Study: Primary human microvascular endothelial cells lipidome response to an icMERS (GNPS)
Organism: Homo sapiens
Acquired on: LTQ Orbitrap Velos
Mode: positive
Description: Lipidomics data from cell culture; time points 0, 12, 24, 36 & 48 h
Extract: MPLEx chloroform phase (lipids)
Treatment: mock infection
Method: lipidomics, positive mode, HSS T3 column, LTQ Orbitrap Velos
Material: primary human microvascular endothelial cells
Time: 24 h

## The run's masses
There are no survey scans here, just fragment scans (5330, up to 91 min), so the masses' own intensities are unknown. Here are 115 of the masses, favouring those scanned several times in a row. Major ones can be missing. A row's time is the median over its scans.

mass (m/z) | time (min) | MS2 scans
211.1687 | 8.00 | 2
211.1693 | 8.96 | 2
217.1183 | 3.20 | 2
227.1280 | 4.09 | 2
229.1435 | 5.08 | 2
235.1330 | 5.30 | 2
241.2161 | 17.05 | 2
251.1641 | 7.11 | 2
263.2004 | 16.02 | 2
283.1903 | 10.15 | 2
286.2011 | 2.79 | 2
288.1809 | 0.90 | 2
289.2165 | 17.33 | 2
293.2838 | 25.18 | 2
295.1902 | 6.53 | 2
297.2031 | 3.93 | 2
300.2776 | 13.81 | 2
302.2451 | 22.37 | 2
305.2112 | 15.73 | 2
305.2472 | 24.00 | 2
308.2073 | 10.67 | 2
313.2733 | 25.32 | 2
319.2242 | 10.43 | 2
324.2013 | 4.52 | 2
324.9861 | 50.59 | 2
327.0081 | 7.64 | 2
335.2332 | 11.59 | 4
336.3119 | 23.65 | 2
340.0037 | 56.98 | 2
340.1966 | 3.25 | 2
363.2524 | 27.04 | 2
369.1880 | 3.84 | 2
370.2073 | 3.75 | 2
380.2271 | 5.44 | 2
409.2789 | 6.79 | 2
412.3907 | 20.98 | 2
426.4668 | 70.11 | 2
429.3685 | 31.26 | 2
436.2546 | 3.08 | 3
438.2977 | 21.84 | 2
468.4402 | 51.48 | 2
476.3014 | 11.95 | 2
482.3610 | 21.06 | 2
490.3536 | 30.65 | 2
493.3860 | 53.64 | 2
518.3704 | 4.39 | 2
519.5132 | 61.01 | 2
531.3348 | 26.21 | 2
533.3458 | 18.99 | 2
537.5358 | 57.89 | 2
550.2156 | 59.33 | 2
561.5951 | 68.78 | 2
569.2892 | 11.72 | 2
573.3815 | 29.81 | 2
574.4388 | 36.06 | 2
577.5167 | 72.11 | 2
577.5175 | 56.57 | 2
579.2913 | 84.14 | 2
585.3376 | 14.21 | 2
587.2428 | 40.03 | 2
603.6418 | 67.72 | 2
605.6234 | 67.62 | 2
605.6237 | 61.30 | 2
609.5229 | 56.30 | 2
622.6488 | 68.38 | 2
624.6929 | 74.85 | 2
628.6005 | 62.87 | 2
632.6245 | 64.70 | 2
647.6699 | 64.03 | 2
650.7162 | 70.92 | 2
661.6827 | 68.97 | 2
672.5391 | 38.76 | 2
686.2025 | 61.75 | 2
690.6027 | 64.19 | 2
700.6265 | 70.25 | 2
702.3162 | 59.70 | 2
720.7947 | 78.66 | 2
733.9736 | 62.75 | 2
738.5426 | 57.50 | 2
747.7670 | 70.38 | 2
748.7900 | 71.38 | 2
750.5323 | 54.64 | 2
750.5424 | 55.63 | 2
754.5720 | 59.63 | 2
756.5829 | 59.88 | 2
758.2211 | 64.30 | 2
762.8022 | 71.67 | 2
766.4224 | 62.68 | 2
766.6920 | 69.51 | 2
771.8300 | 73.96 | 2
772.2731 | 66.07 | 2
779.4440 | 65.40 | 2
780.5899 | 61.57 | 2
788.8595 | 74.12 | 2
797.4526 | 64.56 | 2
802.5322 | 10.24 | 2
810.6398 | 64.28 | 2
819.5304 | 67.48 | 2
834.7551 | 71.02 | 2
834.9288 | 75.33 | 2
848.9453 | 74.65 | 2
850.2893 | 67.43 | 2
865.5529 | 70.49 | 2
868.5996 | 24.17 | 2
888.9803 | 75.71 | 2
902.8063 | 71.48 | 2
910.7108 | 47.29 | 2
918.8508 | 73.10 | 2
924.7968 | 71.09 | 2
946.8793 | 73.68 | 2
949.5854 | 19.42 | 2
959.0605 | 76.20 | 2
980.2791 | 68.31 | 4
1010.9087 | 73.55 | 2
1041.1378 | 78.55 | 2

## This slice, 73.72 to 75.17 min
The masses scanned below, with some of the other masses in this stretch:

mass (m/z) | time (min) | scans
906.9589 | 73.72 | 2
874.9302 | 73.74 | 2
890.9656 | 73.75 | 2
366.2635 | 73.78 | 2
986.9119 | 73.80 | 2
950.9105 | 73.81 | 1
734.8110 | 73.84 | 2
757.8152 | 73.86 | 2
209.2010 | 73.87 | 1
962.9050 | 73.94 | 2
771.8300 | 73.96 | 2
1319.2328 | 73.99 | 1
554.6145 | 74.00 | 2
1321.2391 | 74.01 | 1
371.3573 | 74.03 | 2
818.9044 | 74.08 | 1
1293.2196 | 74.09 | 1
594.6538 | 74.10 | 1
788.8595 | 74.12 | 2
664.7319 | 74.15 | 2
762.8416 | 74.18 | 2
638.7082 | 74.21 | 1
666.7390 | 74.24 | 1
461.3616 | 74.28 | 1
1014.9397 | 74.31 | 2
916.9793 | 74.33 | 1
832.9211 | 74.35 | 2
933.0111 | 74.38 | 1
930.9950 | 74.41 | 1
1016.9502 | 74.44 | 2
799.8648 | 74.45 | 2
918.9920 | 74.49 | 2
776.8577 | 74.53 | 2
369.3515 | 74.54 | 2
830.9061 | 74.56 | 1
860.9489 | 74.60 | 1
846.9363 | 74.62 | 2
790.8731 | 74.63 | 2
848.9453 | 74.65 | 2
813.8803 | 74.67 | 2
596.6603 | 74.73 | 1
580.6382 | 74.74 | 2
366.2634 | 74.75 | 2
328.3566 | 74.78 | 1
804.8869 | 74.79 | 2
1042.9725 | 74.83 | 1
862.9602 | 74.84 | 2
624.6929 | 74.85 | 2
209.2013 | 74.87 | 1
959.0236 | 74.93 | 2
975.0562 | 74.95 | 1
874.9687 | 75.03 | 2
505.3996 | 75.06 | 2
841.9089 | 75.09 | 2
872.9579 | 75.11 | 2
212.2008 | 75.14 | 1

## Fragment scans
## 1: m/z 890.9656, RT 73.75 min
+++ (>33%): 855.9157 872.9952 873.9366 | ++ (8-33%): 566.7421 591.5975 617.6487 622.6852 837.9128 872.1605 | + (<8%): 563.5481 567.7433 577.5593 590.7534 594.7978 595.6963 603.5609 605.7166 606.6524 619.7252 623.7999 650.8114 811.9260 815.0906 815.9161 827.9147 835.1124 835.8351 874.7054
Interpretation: Ion formula probably C60H124NO2+. A better scan would help confirm this.

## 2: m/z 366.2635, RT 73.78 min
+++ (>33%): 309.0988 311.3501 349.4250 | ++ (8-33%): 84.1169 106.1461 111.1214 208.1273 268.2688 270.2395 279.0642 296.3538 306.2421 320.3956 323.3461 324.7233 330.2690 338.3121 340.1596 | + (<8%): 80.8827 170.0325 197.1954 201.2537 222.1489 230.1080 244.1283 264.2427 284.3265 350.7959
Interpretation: Ion formula probably C21H36NO4+. Much of the strong signal is not assigned to this ion.

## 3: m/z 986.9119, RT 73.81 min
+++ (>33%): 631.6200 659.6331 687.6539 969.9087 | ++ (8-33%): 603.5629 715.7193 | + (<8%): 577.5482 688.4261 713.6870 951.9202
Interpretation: Ion formula C63H120NO6+; adduct and structure open. A better scan would help confirm this. Estimated probability 0.92.
Peak formulas, by exact mass: 969.9087 C63H119NO5+•; 687.6539 C45H85NO3+•; 659.6331 C44H83O3+

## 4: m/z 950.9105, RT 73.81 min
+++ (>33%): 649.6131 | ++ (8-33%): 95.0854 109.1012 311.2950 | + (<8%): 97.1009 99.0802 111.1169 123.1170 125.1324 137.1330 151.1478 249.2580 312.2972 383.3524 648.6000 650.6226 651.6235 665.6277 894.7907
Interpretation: Ion formula probably C60H120NO6+.
Peak formulas, by exact mass: 649.6131 C42H81O4+; 383.3524 C24H47O3+; 311.2950 C20H39O2+; 123.1170 C9H15+; 111.1169 C8H15+; 109.1012 C8H13+; 97.1009 C7H13+; 95.0854 C7H11+

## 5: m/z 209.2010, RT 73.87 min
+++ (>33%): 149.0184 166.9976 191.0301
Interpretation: Ion formula C13H25N2+; adduct and structure open. A better scan would help confirm this. Much of the strong signal is not assigned to this ion.

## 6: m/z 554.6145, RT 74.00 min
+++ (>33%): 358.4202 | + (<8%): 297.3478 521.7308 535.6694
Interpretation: Ion formula probably C37H78NO+. The selected precursor is its M+2 isotope peak.

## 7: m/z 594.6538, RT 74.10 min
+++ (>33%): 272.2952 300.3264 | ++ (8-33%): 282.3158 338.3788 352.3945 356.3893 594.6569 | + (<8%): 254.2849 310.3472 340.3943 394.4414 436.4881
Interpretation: Ion formula C40H84NO+; adduct and structure open. Estimated probability 0.97. Class: Organonitrogen compounds.
Peak formulas, by exact mass: 594.6569 C40H84NO+ (precursor); 394.4414 C27H56N+; 356.3893 C23H50NO+; 352.3945 C24H50N+; 340.3943 C23H50N+; 338.3788 C23H48N+; 310.3472 C21H44N+; 300.3264 C19H42NO+; 282.3158 C19H40N+; 272.2952 C17H38NO+

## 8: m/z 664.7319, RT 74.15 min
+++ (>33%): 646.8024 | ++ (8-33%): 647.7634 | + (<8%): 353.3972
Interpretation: Likely inorganic or metal-containing ion. Estimated probability 0.80.

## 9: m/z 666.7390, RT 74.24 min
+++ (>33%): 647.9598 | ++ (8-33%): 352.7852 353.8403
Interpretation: Likely inorganic or metal-containing ion. Estimated probability 0.65.

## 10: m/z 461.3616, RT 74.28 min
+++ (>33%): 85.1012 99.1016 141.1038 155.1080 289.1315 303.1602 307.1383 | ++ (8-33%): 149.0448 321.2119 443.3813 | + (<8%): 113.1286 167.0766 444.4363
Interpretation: Ion formula probably C29H49O4+. A better scan would help confirm this. Much of the strong signal is not assigned to this ion.

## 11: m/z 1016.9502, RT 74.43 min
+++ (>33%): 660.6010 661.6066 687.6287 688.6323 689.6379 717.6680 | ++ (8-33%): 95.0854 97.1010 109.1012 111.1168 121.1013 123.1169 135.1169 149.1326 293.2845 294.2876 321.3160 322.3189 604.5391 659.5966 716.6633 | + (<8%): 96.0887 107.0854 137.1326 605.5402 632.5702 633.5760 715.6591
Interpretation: Ion formula probably C65H124NO6+. The selected precursor is its M+2 isotope peak.

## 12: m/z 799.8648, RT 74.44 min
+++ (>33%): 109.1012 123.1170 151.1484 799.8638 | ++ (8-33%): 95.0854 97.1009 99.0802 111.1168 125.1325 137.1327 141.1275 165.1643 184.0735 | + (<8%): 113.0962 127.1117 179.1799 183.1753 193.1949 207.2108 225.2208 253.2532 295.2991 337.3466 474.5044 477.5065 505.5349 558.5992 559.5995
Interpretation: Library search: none. No confident formula. Small ions: 165.1643 C12H21+, 151.1484 C11H19+, 141.1275 C9H17O+, 137.1327 C10H17+, 127.1117 C8H15O+, 125.1325 C9H17+, 123.1170 C9H15+, 113.0962 C7H13O+, 111.1168 C8H15+, 109.1012 C8H13+, 99.0802 C6H11O+, 97.1009 C7H13+, 95.0854 C7H11+.

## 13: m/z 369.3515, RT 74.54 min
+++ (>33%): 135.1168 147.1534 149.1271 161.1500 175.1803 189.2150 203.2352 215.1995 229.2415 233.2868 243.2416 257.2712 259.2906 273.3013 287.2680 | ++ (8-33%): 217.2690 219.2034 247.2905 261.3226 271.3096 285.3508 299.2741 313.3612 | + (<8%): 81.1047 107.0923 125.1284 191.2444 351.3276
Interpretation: Ion formula C27H45+; adduct and structure open. A better scan would help confirm this. Much of the strong signal is not assigned to this ion.

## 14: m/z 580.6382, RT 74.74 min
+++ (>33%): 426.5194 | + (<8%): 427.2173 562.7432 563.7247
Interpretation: Ion formula C39H82NO+; adduct and structure open. A better scan would help confirm this.

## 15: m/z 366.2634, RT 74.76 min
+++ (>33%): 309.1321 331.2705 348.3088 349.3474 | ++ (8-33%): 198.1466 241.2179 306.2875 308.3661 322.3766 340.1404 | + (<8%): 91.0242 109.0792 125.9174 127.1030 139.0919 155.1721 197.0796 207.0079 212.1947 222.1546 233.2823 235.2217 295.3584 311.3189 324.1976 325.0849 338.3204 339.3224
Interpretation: Ion formula probably C21H36NO4+. Much of the strong signal is not assigned to this ion.

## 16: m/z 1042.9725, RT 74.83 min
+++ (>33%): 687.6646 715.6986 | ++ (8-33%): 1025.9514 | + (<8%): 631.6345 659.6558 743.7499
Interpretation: Ion formula probably C67H128NO6+.
Peak formulas, by exact mass: 715.6986 C48H91O3+; 687.6646 C46H87O3+

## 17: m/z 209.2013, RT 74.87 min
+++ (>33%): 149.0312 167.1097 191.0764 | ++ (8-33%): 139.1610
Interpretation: Ion formula C13H25N2+; adduct and structure open. A better scan would help confirm this. Much of the strong signal is not assigned to this ion.

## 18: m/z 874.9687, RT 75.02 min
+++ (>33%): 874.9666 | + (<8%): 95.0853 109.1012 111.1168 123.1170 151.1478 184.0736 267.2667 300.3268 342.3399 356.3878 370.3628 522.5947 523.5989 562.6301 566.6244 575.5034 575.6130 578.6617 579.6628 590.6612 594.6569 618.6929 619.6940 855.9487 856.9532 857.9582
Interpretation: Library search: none. No confident formula. Small ions: 151.1478 C11H19+, 123.1170 C9H15+, 111.1168 C8H15+, 109.1012 C8H13+, 95.0853 C7H11+.

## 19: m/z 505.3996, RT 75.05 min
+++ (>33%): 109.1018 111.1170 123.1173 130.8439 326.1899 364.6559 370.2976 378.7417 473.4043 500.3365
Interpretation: Ion formula probably C30H53N2O4+.

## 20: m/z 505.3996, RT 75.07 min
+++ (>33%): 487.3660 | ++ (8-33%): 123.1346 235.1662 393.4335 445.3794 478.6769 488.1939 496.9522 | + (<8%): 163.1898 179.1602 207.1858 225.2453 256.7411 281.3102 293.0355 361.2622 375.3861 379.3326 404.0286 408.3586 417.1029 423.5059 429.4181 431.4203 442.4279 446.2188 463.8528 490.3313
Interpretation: Ion formula probably C30H53N2O4+. Estimated probability 0.57.
Peak formulas, by exact mass: 487.3660 C30H49NO4+•; 445.3794 C28H49N2O2+ (C2H4O2 lost); 379.3326 C23H43N2O2+; 235.1662 C10H23N2O4+; 207.1858 C13H23N2+

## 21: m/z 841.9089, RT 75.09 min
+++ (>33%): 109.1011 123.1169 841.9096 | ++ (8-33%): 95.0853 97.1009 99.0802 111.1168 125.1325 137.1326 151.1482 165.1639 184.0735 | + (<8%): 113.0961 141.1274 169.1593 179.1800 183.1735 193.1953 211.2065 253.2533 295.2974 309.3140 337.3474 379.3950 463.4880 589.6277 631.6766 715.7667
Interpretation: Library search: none. No confident formula. Small ions: 169.1593 C11H21O+, 165.1639 C12H21+, 151.1482 C11H19+, 141.1274 C9H17O+, 137.1326 C10H17+, 125.1325 C9H17+, 123.1169 C9H15+, 113.0961 C7H13O+, 111.1168 C8H15+, 109.1011 C8H13+, 99.0802 C6H11O+, 97.1009 C7H13+, 95.0853 C7H11+.

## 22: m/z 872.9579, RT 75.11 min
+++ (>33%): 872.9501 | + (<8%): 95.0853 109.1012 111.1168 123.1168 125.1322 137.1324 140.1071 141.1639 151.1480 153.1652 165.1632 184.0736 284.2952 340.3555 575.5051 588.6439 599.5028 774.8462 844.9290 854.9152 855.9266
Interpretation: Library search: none. No confident formula. Small ions: 165.1632 C12H21+, 151.1480 C11H19+, 141.1639 C10H21+, 140.1071 C8H14NO+, 137.1324 C10H17+, 125.1322 C9H17+, 123.1168 C9H15+, 111.1168 C8H15+, 109.1012 C8H13+, 95.0853 C7H11+.

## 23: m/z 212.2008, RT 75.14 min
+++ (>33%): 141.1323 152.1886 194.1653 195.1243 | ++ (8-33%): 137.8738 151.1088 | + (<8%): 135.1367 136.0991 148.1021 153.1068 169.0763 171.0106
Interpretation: Ion formula probably C13H26NO+. Much of the strong signal is not assigned to this ion.

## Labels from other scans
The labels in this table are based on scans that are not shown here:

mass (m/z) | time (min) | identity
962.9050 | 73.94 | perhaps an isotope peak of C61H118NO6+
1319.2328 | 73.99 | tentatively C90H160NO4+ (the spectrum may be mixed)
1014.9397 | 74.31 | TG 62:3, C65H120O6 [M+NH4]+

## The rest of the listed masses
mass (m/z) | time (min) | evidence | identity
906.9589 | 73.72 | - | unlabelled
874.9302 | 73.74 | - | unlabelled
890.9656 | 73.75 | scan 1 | tentatively C60H124NO2+
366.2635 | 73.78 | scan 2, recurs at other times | tentatively C21H36NO4+ (the spectrum may be mixed) (perhaps background, or a peak's tail)
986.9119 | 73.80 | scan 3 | probably C63H120NO6+
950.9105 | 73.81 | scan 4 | tentatively C60H120NO6+
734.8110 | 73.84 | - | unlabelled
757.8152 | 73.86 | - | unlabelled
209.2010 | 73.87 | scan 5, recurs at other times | probably C13H25N2+ (the spectrum may be mixed) (perhaps background, or a peak's tail)
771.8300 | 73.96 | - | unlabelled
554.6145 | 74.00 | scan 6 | perhaps an isotope peak of C37H78NO+
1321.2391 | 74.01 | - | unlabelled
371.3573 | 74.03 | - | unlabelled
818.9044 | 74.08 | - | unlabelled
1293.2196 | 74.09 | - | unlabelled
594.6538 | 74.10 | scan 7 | C40H84NO+
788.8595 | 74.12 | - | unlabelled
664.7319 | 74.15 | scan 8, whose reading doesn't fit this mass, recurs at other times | unlabelled (perhaps background, or a peak's tail)
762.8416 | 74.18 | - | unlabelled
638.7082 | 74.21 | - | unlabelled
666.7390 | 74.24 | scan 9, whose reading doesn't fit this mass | unlabelled
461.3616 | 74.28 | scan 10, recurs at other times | tentatively C29H49O4+ (the spectrum may be mixed) (perhaps background, or a peak's tail)
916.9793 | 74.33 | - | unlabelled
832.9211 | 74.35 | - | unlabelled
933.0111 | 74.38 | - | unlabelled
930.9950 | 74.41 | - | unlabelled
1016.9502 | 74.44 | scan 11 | perhaps an isotope peak of C65H124NO6+
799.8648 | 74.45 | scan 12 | unlabelled
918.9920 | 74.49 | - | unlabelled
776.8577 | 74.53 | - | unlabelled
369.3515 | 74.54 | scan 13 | probably C27H45+ (the spectrum may be mixed)
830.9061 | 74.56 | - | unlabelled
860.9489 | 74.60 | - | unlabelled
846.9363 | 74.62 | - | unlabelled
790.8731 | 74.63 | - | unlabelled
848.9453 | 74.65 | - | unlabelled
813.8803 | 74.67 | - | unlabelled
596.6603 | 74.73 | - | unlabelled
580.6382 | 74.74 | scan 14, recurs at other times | probably C39H82NO+ (perhaps background, or a peak's tail)
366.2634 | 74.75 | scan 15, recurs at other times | tentatively C21H36NO4+ (the spectrum may be mixed) (perhaps background, or a peak's tail)
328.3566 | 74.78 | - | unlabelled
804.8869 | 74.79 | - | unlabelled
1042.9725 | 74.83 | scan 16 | tentatively C67H128NO6+
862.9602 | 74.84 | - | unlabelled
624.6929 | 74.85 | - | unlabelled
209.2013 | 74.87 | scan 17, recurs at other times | probably C13H25N2+ (the spectrum may be mixed) (perhaps background, or a peak's tail)
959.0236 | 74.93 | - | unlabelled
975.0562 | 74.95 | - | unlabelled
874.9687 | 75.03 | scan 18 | unlabelled
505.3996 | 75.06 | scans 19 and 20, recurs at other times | tentatively C30H53N2O4+ (perhaps background, or a peak's tail)
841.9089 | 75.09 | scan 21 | unlabelled
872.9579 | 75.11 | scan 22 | unlabelled
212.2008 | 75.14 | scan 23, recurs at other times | tentatively C13H26NO+ (the spectrum may be mixed) (perhaps background, or a peak's tail)